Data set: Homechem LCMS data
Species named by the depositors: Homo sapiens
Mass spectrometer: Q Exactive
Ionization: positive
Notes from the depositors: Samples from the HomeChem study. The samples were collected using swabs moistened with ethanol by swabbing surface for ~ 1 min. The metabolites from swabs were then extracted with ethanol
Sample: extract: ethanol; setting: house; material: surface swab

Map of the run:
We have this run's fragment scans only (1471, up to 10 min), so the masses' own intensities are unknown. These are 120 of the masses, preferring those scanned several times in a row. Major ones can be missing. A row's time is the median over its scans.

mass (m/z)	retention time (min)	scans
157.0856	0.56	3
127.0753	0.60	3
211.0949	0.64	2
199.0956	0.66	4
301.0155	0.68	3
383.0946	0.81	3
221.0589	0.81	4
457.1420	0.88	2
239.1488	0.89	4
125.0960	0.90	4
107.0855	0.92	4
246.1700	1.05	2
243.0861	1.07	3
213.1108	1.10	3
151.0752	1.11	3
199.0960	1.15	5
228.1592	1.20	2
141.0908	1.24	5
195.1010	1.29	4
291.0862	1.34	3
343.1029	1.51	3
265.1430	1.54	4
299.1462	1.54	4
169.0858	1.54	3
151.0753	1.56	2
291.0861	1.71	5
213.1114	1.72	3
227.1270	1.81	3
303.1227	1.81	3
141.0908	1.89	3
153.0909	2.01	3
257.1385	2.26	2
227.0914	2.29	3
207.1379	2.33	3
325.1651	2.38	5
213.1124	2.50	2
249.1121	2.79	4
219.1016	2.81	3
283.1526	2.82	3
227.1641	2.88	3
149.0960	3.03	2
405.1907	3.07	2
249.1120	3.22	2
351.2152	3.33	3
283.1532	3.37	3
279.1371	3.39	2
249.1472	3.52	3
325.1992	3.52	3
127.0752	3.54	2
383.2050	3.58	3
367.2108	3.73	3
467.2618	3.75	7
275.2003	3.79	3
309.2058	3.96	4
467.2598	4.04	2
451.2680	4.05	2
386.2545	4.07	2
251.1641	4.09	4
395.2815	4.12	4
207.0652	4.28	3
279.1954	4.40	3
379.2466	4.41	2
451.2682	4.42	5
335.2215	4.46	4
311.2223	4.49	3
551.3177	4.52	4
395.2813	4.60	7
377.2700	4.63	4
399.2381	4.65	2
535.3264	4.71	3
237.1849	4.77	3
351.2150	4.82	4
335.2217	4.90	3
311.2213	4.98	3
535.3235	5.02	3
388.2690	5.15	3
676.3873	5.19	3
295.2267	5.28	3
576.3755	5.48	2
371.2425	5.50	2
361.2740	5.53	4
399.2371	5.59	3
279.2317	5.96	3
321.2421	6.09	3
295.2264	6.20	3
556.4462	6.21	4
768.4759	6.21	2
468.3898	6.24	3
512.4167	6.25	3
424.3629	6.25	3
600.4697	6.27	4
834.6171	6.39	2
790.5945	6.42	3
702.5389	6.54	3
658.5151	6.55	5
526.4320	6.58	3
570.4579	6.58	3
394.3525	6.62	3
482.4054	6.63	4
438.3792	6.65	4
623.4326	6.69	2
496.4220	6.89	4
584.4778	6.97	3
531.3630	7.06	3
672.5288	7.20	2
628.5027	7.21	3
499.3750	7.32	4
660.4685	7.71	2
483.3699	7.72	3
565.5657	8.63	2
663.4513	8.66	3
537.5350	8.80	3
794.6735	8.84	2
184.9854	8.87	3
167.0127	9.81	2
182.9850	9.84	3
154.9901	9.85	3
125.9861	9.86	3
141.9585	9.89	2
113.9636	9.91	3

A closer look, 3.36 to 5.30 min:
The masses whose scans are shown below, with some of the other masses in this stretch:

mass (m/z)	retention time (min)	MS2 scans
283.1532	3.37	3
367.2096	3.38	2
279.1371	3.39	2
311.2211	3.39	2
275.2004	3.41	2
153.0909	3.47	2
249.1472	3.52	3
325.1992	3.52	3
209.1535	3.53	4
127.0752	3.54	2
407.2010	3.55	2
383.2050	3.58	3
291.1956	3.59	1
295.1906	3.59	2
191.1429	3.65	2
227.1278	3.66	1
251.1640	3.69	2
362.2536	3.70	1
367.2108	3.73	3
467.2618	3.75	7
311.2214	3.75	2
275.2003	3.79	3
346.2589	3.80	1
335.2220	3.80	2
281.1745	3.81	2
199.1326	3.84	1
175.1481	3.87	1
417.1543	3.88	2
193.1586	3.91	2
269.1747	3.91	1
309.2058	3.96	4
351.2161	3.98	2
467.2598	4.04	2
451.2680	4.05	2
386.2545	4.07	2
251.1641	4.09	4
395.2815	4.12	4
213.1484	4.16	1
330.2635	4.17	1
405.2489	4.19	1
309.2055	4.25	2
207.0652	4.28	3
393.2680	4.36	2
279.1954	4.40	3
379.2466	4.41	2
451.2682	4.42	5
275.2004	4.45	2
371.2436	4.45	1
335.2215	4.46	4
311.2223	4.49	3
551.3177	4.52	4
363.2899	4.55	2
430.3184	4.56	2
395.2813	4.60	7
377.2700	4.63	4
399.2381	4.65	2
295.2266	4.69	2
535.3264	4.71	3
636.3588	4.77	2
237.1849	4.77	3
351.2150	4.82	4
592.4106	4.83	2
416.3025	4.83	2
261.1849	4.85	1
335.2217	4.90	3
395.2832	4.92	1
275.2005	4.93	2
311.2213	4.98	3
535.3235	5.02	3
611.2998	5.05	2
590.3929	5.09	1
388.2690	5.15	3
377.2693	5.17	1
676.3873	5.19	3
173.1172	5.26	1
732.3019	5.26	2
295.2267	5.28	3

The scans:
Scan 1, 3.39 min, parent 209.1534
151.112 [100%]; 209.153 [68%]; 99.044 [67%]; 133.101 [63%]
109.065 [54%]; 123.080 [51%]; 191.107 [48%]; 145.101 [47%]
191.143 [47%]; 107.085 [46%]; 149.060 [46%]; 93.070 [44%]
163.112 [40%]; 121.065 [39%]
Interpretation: Composition C13H21O2+; not identified further.
Fragment ions: 93.070 C7H9+; 99.044 C5H7O2+; 107.085 C8H11+; 109.065 C7H9O+; 121.065 C8H9O+ loss of C5H12O; 123.080 C8H11O+ loss of C5H10O; 133.101 C10H13+ loss of C3H8O2; 145.101 C11H13+; 151.112 C10H15O+ loss of C3H6O; 163.112 C11H15O+ loss of C2H6O; 191.143 C13H19O+ loss of H2O; 209.153 C13H21O2+ (precursor)

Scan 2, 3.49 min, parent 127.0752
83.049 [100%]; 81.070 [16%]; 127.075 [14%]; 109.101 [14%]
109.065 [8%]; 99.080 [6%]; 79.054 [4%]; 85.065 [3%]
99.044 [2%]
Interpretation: Composition C7H11O2+; not identified further.
Fragment ions: 79.054 C6H7+ loss of CH4O2; 81.070 C6H9+ loss of CH2O2; 83.049 C5H7O+ loss of C2H4O; 99.080 C6H11O+ loss of CO; 109.065 C7H9O+ loss of H2O; 127.075 C7H11O2+ (precursor)

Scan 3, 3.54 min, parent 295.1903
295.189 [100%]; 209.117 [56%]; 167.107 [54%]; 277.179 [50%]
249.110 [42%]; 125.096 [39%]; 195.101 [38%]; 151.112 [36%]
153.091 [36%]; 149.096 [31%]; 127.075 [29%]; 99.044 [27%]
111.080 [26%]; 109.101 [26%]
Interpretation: Composition C17H27O4+; not identified further.
Fragment ions: 99.044 C5H7O2+; 109.101 C8H13+; 111.080 C7H11O+; 127.075 C7H11O2+; 149.096 C10H13O+; 151.112 C10H15O+; 153.091 C9H13O2+; 167.107 C10H15O2+; 195.101 C11H15O3+; 209.117 C12H17O3+ loss of C5H10O; 277.179 C17H25O3+ loss of H2O; 295.189 C17H27O4+ (precursor)

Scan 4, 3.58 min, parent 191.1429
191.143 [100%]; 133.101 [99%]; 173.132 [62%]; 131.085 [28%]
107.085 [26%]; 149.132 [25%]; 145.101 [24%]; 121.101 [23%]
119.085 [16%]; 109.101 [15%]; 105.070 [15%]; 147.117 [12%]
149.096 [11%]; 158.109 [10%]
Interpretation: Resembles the [M+H]+ spectrum of b-Caryophyllene oxide (C=C1CCC2OC2(C)CCC2C1CC2(C)C, m/z 221.1900); the precursor differs by -C2H6. (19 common, 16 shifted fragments) Ion C13H19O+, neutral C13H18O. The scaffold is a hypothesis.
Fragment ions: 105.070 C8H9+ loss of C5H10O; 107.085 C8H11+ loss of C5H8O; 109.101 C8H13+ loss of C5H6O; 119.085 C9H11+ loss of C4H8O; 131.085 C10H11+ loss of C3H8O; 133.101 C10H13+ loss of C3H6O; 145.101 C11H13+ loss of C2H6O; 147.117 C11H15+ loss of C2H4O; 149.096 C10H13O+ loss of C3H6; 149.132 C11H17+ loss of C2H2O; 173.132 C13H17+ loss of H2O; 191.143 C13H19O+ (precursor)

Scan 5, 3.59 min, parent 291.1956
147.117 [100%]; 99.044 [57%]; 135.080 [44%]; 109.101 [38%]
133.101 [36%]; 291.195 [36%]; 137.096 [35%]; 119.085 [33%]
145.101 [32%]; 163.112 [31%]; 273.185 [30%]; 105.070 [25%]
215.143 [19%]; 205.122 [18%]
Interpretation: Composition C18H27O3+; not identified further.
Fragment ions: 99.044 C5H7O2+; 105.070 C8H9+; 109.101 C8H13+; 119.085 C9H11+; 133.101 C10H13+; 135.080 C9H11O+; 137.096 C9H13O+; 145.101 C11H13+; 147.117 C11H15+; 163.112 C11H15O+; 205.122 C13H17O2+ loss of C5H10O; 215.143 C15H19O+ loss of C3H8O2; 273.185 C18H25O2+ loss of H2O; 291.195 C18H27O3+ (precursor)

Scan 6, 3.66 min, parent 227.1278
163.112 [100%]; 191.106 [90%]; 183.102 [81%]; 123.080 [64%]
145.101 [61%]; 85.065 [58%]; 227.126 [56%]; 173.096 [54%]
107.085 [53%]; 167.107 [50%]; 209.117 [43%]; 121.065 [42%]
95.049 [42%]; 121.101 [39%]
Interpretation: Composition C12H19O4+; not identified further. Possibly formed in the source.
Fragment ions: 85.065 C5H9O+; 95.049 C6H7O+; 107.085 C8H11+; 121.065 C8H9O+; 123.080 C8H11O+; 145.101 C11H13+; 163.112 C11H15O+ loss of CH2O2 + H2O; 167.107 C10H15O2+ loss of C2H4O2; 173.096 C12H13O+ loss of 3 H2O; 183.102 C10H15O3+ loss of C2H4O; 191.106 C12H15O2+ loss of 2 H2O; 209.117 C12H17O3+ loss of H2O; 227.126 C12H19O4+ (precursor)

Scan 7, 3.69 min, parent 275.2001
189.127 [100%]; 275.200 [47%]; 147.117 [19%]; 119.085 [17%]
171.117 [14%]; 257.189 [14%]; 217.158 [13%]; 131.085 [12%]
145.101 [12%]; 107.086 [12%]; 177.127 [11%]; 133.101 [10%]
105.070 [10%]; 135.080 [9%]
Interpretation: Composition C18H27O2+; not identified further.
Fragment ions: 105.070 C8H9+; 107.086 C8H11+; 119.085 C9H11+; 131.085 C10H11+; 133.101 C10H13+; 135.080 C9H11O+; 145.101 C11H13+; 147.117 C11H15+; 171.117 C13H15+; 177.127 C12H17O+ loss of C6H10O; 189.127 C13H17O+ loss of C5H10O; 217.158 C15H21O+ loss of C3H6O; 257.189 C18H25O+ loss of H2O; 275.200 C18H27O2+ (precursor)

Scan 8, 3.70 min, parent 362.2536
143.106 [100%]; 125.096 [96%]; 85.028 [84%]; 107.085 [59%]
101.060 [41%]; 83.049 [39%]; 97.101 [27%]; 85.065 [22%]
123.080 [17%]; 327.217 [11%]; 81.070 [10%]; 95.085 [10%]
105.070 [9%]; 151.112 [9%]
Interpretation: Composition C18H36NO6+; not identified further.
Fragment ions: 81.070 C6H9+; 83.049 C5H7O+; 85.028 C4H5O2+; 85.065 C5H9O+; 95.085 C7H11+; 97.101 C7H13+; 101.060 C5H9O2+; 105.070 C8H9+; 107.085 C8H11+; 123.080 C8H11O+; 143.106 C8H15O2+; 151.112 C10H15O+; 327.217 C18H31O5+ loss of H2O + NH3

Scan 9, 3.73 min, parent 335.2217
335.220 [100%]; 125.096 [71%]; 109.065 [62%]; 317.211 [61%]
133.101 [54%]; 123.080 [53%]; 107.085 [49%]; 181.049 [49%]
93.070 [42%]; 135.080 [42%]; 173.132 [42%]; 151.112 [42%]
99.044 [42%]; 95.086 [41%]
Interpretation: Composition C20H31O4+; not identified further.
Fragment ions: 93.070 C7H9+; 95.086 C7H11+; 99.044 C5H7O2+; 107.085 C8H11+; 109.065 C7H9O+; 123.080 C8H11O+; 133.101 C10H13+; 135.080 C9H11O+; 151.112 C10H15O+; 173.132 C13H17+; 181.049 C9H9O4+; 317.211 C20H29O3+ loss of H2O; 335.220 C20H31O4+ (precursor)

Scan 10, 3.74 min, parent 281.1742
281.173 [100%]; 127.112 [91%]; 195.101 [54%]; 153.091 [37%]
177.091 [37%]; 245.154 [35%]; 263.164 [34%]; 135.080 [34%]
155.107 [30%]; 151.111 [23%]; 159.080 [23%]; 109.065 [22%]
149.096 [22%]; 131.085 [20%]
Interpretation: Composition C16H25O4+; not identified further.
Fragment ions: 109.065 C7H9O+; 127.112 C8H15O+; 131.085 C10H11+; 135.080 C9H11O+; 149.096 C10H13O+; 151.111 C10H15O+; 153.091 C9H13O2+; 155.107 C9H15O2+; 177.091 C11H13O2+; 195.101 C11H15O3+ loss of C5H10O; 245.154 C16H21O2+ loss of 2 H2O; 263.164 C16H23O3+ loss of H2O; 281.173 C16H25O4+ (precursor)

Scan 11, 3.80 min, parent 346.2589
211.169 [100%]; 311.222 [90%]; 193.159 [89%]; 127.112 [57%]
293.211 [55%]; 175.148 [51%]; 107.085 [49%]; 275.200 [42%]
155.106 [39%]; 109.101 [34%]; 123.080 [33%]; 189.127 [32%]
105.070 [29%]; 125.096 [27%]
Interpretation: Likely formula C18H32O5 ([M+NH4]+, ion C18H36NO5+).
Fragment ions: 105.070 C8H9+; 107.085 C8H11+; 109.101 C8H13+; 123.080 C8H11O+; 127.112 C8H15O+; 155.106 C9H15O2+; 175.148 C13H19+; 189.127 C13H17O+; 211.169 C13H23O2+; 275.200 C18H27O2+; 293.211 C18H29O3+ loss of 2 H2O + NH3; 311.222 C18H31O4+ loss of H2O + NH3

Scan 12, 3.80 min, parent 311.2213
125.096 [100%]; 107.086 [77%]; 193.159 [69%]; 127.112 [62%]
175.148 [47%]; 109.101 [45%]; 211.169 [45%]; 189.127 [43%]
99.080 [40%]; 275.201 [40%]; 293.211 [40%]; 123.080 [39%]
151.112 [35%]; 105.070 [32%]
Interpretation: Appears at about the same time as scan 11, and the two masses fit one molecule, C18H32O5, as [M+NH4]+ there and [M+H-H2O]+ here. The ion is then C18H31O4+.
Fragment ions: 99.080 C6H11O+; 105.070 C8H9+; 107.086 C8H11+; 109.101 C8H13+; 123.080 C8H11O+; 127.112 C8H15O+; 151.112 C10H15O+; 175.148 C13H19+; 193.159 C13H21O+; 211.169 C13H23O2+; 275.201 C18H27O2+ loss of 2 H2O; 293.211 C18H29O3+ loss of H2O

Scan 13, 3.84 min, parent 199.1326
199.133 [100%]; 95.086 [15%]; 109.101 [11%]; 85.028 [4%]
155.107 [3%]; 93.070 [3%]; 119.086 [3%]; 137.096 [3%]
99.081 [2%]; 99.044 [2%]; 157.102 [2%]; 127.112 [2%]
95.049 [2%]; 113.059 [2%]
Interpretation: Composition C11H19O3+; not identified further.
Fragment ions: 85.028 C4H5O2+; 93.070 C7H9+; 95.049 C6H7O+; 95.086 C7H11+; 99.044 C5H7O2+; 99.081 C6H11O+; 109.101 C8H13+ loss of C3H6O3; 113.059 C6H9O2+ loss of C5H10O; 119.086 C9H11+; 127.112 C8H15O+ loss of C3H4O2; 137.096 C9H13O+ loss of C2H6O2; 155.107 C9H15O2+ loss of C2H4O; 199.133 C11H19O3+ (precursor)

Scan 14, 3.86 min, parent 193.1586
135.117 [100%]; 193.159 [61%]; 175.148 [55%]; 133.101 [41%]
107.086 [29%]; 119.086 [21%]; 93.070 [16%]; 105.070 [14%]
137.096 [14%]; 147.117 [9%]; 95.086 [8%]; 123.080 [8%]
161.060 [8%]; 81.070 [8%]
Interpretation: Composition C13H21O+; not identified further.
Fragment ions: 81.070 C6H9+; 93.070 C7H9+; 95.086 C7H11+ loss of C6H10O; 105.070 C8H9+ loss of C5H12O; 107.086 C8H11+ loss of C5H10O; 119.086 C9H11+ loss of C4H10O; 123.080 C8H11O+ loss of C5H10; 133.101 C10H13+ loss of C3H8O; 135.117 C10H15+ loss of C3H6O; 137.096 C9H13O+ loss of C4H8; 147.117 C11H15+ loss of C2H6O; 175.148 C13H19+ loss of H2O; 193.159 C13H21O+ (precursor)

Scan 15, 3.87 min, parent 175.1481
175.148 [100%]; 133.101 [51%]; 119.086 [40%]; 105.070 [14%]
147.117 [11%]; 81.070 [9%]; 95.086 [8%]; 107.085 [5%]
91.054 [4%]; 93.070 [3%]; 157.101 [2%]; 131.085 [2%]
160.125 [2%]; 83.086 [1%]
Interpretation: Composition C13H19+; not identified further.
Fragment ions: 81.070 C6H9+ loss of C7H10; 91.054 C7H7+ loss of C6H12; 93.070 C7H9+ loss of C6H10; 95.086 C7H11+ loss of C6H8; 105.070 C8H9+ loss of C5H10; 107.085 C8H11+ loss of C5H8; 119.086 C9H11+ loss of C4H8; 133.101 C10H13+ loss of C3H6; 147.117 C11H15+ loss of C2H4; 175.148 C13H19+ (precursor)

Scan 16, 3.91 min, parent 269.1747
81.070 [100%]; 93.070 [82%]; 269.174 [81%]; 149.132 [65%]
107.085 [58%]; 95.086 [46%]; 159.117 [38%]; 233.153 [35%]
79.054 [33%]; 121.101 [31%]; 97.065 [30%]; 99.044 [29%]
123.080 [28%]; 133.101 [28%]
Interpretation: Composition C15H25O4+; not identified further.
Fragment ions: 79.054 C6H7+; 81.070 C6H9+; 93.070 C7H9+; 95.086 C7H11+; 97.065 C6H9O+; 99.044 C5H7O2+; 107.085 C8H11+; 123.080 C8H11O+; 133.101 C10H13+; 149.132 C11H17+; 159.117 C12H15+; 233.153 C15H21O2+ loss of 2 H2O; 269.174 C15H25O4+ (precursor)

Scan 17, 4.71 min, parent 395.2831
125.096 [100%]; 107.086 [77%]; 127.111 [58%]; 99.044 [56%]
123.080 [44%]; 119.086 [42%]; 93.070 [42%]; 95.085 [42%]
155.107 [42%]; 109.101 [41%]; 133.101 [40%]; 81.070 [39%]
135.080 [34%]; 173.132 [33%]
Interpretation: Fragments with one fitting formula: 173.132 C13H17+, 155.107 C9H15O2+, 135.080 C9H11O+, 133.101 C10H13+, 127.111 C8H15O+, 123.080 C8H11O+, 119.086 C9H11+, 109.101 C8H13+, 107.086 C8H11+, 99.044 C5H7O2+, 95.085 C7H11+, 93.070 C7H9+, 81.070 C6H9+. Candidate ion formulas, none certain: C20H43O5S+ 0.10.

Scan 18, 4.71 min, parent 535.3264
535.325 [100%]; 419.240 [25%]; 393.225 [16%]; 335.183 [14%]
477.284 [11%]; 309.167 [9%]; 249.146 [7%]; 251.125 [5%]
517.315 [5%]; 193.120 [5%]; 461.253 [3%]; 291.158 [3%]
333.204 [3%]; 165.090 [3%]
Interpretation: Tentative composition C30H47O8+. This scan alone may not settle the call.

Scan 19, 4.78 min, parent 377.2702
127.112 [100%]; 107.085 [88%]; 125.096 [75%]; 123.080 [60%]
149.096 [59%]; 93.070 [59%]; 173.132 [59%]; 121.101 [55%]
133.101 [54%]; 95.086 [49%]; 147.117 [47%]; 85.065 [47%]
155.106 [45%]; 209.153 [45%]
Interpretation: Tentative composition C23H37O4+. This scan alone may not settle the call.
Fragment ions: 85.065 C5H9O+; 93.070 C7H9+; 95.086 C7H11+; 107.085 C8H11+; 123.080 C8H11O+; 127.112 C8H15O+; 133.101 C10H13+; 147.117 C11H15+; 149.096 C10H13O+; 155.106 C9H15O2+; 173.132 C13H17+; 209.153 C13H21O2+

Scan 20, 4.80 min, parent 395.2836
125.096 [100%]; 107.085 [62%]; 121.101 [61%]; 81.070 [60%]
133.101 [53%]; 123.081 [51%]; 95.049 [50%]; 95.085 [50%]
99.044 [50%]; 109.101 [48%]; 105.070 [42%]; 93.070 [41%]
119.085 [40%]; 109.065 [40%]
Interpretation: Fragments with one fitting formula: 133.101 C10H13+, 123.081 C8H11O+, 119.085 C9H11+, 109.101 C8H13+, 109.065 C7H9O+, 107.085 C8H11+, 105.070 C8H9+, 99.044 C5H7O2+, 95.085 C7H11+, 95.049 C6H7O+, 93.070 C7H9+, 81.070 C6H9+.

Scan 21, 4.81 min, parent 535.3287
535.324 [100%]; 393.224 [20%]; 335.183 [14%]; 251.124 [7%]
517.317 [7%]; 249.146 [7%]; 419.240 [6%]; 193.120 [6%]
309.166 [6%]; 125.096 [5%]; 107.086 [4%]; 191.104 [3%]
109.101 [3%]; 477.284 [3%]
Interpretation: Tentative composition C30H47O8+. This scan alone may not settle the call.

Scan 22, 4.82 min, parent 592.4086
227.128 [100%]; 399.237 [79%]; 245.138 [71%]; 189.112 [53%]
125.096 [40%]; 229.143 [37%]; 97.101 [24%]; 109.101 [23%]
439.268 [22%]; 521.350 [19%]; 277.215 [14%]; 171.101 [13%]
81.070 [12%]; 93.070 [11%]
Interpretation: Fragments with one fitting formula: 171.101 C9H15O3+, 109.101 C8H13+, 97.101 C7H13+, 93.070 C7H9+, 81.070 C6H9+. Candidate ion formulas, none certain: C34H55N3NaO4+ 0.08.

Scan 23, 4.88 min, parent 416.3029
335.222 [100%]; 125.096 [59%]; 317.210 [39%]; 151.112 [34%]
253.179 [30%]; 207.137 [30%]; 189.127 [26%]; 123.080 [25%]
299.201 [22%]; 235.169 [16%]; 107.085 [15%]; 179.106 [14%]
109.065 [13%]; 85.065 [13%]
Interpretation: Fragments with one fitting formula: 151.112 C10H15O+, 123.080 C8H11O+, 109.065 C7H9O+, 107.085 C8H11+, 85.065 C5H9O+.

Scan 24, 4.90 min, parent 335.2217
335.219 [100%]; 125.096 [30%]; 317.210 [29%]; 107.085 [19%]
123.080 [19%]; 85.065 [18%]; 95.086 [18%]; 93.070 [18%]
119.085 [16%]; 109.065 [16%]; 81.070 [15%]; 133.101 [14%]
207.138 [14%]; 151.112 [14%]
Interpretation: Fragments with one fitting formula: 151.112 C10H15O+, 133.101 C10H13+, 123.080 C8H11O+, 119.085 C9H11+, 109.065 C7H9O+, 107.085 C8H11+, 95.086 C7H11+, 93.070 C7H9+, 85.065 C5H9O+, 81.070 C6H9+.

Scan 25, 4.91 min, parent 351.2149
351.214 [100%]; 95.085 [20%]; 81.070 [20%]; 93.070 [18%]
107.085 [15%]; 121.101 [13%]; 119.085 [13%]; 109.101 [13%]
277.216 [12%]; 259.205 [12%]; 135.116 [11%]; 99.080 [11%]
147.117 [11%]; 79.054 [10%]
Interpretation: Tentative composition C18H32NaO5+.
Fragment ions: 79.054 C6H7+; 81.070 C6H9+; 93.070 C7H9+; 95.085 C7H11+; 99.080 C6H11O+; 107.085 C8H11+; 109.101 C8H13+; 119.085 C9H11+; 135.116 C10H15+; 147.117 C11H15+; 259.205 C18H27O+; 277.216 C18H29O2+; 351.214 C18H32NaO5+ (precursor)

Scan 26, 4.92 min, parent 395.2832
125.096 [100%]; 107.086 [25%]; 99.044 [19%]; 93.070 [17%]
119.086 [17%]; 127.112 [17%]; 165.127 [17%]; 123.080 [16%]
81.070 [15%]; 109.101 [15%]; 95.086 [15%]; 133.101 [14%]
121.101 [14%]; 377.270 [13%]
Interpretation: Fragments with one fitting formula: 165.127 C11H17O+, 133.101 C10H13+, 127.112 C8H15O+, 123.080 C8H11O+, 119.086 C9H11+, 109.101 C8H13+, 107.086 C8H11+, 99.044 C5H7O2+, 95.086 C7H11+, 93.070 C7H9+, 81.070 C6H9+. Candidate ion formulas, none certain: C20H43O5S+ 0.17.

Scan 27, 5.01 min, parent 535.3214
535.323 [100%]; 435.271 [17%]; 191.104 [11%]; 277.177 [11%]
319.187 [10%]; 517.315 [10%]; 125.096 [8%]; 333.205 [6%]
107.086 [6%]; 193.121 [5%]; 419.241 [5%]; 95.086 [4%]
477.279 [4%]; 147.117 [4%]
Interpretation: Fragments with one fitting formula: 147.117 C11H15+, 107.086 C8H11+, 95.086 C7H11+.

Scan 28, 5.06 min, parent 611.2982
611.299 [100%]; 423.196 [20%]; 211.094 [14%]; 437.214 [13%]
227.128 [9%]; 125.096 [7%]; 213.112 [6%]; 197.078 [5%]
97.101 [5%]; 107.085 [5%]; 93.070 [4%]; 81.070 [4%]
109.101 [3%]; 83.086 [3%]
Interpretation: Fragments with one fitting formula: 109.101 C8H13+, 107.085 C8H11+, 97.101 C7H13+, 93.070 C7H9+, 83.086 C6H11+, 81.070 C6H9+.

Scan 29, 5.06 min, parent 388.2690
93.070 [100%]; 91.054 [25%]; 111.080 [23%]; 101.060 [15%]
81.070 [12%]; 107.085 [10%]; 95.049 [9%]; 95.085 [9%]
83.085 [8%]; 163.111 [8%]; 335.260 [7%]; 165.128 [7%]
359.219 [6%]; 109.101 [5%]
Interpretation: Tentative composition C20H38NO6+. This scan alone may not settle the call.
Fragment ions: 81.070 C6H9+; 83.085 C6H11+; 91.054 C7H7+; 93.070 C7H9+; 95.049 C6H7O+; 95.085 C7H11+; 101.060 C5H9O2+; 107.085 C8H11+; 109.101 C8H13+; 111.080 C7H11O+; 163.111 C11H15O+; 165.128 C11H17O+

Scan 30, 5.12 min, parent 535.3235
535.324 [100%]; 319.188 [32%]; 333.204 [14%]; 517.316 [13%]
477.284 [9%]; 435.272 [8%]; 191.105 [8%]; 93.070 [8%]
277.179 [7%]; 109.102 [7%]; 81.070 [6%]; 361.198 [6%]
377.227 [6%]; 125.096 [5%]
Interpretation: Tentative composition C28H48NaO8+. This scan alone may not settle the call.
Fragment ions: 81.070 C6H9+; 93.070 C7H9+; 109.102 C8H13+; 191.105 C10H16NaO2+; 277.179 C17H25O3+; 319.188 C17H28NaO4+; 333.204 C18H30NaO4+; 361.198 C19H30NaO5+; 435.272 C23H40NaO6+; 535.324 C28H48NaO8+ (precursor)

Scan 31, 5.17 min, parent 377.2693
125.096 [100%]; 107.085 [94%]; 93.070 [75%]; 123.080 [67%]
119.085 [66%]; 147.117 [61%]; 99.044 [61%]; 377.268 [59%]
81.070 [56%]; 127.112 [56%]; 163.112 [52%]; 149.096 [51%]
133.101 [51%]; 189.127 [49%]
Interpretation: Tentative composition C23H37O4+. This scan alone may not settle the call.
Fragment ions: 81.070 C6H9+; 93.070 C7H9+; 99.044 C5H7O2+; 107.085 C8H11+; 119.085 C9H11+; 123.080 C8H11O+; 127.112 C8H15O+; 133.101 C10H13+; 147.117 C11H15+; 149.096 C10H13O+; 163.112 C11H15O+; 189.127 C13H17O+; 377.268 C23H37O4+ (precursor)

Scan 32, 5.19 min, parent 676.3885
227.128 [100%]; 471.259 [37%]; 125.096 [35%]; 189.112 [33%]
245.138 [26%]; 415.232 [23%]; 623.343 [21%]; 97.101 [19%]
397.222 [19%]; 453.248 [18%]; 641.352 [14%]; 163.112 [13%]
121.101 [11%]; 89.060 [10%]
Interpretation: Neutral losses: H2O + NH3 to 641.352. Fragments with one fitting formula: 163.112 C11H15O+, 97.101 C7H13+, 89.060 C4H9O2+. Candidate ion formulas, none certain: C33H58NO13+ 0.26.

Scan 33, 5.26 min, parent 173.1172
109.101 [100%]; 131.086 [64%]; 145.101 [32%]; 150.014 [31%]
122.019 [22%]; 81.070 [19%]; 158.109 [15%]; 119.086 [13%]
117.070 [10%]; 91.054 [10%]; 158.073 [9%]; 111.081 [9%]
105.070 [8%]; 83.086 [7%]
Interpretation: Likely formula C9H16O3 ([M+H]+, ion C9H17O3+).

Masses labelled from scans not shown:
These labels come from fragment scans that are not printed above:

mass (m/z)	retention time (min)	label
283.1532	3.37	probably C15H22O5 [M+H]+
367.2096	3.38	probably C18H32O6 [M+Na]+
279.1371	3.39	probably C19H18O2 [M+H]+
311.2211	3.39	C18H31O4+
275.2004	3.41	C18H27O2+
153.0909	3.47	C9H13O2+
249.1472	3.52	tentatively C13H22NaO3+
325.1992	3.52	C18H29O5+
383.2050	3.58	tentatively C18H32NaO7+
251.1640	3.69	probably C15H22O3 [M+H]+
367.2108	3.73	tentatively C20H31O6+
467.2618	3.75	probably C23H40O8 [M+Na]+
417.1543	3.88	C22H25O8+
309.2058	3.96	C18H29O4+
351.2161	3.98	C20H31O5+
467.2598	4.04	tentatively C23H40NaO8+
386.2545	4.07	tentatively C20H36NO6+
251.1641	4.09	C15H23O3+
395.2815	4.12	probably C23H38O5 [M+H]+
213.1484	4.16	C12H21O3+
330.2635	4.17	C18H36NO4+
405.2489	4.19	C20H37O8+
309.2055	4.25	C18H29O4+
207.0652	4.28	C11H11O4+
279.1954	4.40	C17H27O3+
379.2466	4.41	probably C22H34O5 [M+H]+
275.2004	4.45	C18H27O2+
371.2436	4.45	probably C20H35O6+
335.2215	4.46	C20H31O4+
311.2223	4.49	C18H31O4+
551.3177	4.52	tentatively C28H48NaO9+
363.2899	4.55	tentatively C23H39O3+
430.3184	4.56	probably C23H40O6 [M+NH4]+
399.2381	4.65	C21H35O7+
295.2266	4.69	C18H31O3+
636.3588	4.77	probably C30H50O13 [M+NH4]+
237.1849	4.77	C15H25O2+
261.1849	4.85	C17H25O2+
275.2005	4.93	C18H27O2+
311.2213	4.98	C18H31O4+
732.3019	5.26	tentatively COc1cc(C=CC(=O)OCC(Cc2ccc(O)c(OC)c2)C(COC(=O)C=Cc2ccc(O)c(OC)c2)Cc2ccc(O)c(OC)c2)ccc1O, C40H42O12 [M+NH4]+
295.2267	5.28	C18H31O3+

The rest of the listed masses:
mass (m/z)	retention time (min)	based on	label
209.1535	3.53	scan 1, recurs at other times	C13H21O2+ (perhaps background, or a peak's tail)
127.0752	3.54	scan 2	C7H11O2+
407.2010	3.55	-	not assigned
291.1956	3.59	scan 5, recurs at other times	C18H27O3+ (perhaps background, or a peak's tail)
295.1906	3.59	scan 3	C17H27O4+
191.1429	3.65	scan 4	probably C13H18O [M+H]+
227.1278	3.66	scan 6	C12H19O4+
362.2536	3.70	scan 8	C18H36NO6+
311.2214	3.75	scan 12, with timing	probably [M+H-H2O]+ of the molecule that gives 346.2589 (C18H32O5)
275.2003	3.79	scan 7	C18H27O2+
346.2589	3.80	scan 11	probably C18H32O5 [M+NH4]+
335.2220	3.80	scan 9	C20H31O4+
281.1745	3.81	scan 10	C16H25O4+
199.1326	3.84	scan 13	C11H19O3+
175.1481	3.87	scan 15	C13H19+
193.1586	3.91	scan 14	C13H21O+
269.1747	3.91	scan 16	C15H25O4+
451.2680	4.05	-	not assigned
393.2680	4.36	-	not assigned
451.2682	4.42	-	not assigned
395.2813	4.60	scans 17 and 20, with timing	probably [M+H-H2O]+ of the molecule that gives 430.3184 (C23H40O6)
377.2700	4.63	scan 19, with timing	probably [M+H-2H2O]+ of the molecule that gives 430.3184 (C23H40O6)
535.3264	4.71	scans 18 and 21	tentatively C30H47O8+
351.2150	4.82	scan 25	tentatively C18H32NaO5+
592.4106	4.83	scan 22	not assigned
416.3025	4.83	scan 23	not assigned
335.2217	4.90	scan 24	not assigned
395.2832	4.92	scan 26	not assigned
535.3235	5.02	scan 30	tentatively C28H48NaO8+
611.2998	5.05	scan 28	not assigned
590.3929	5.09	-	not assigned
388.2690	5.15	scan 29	tentatively C20H38NO6+
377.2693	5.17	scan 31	tentatively C23H37O4+
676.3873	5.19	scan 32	not assigned
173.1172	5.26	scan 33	probably C9H16O3 [M+H]+

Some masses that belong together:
- At 3.80 min, 2 masses probably come from one molecule, C18H32O5: 346.2589 [M+NH4]+ and 311.2214 [M+H-H2O]+.
- At 4.56 min, 3 masses probably come from one molecule, C23H40O6: 430.3184 [M+NH4]+, 395.2813 [M+H-H2O]+ and 377.2700 [M+H-2H2O]+.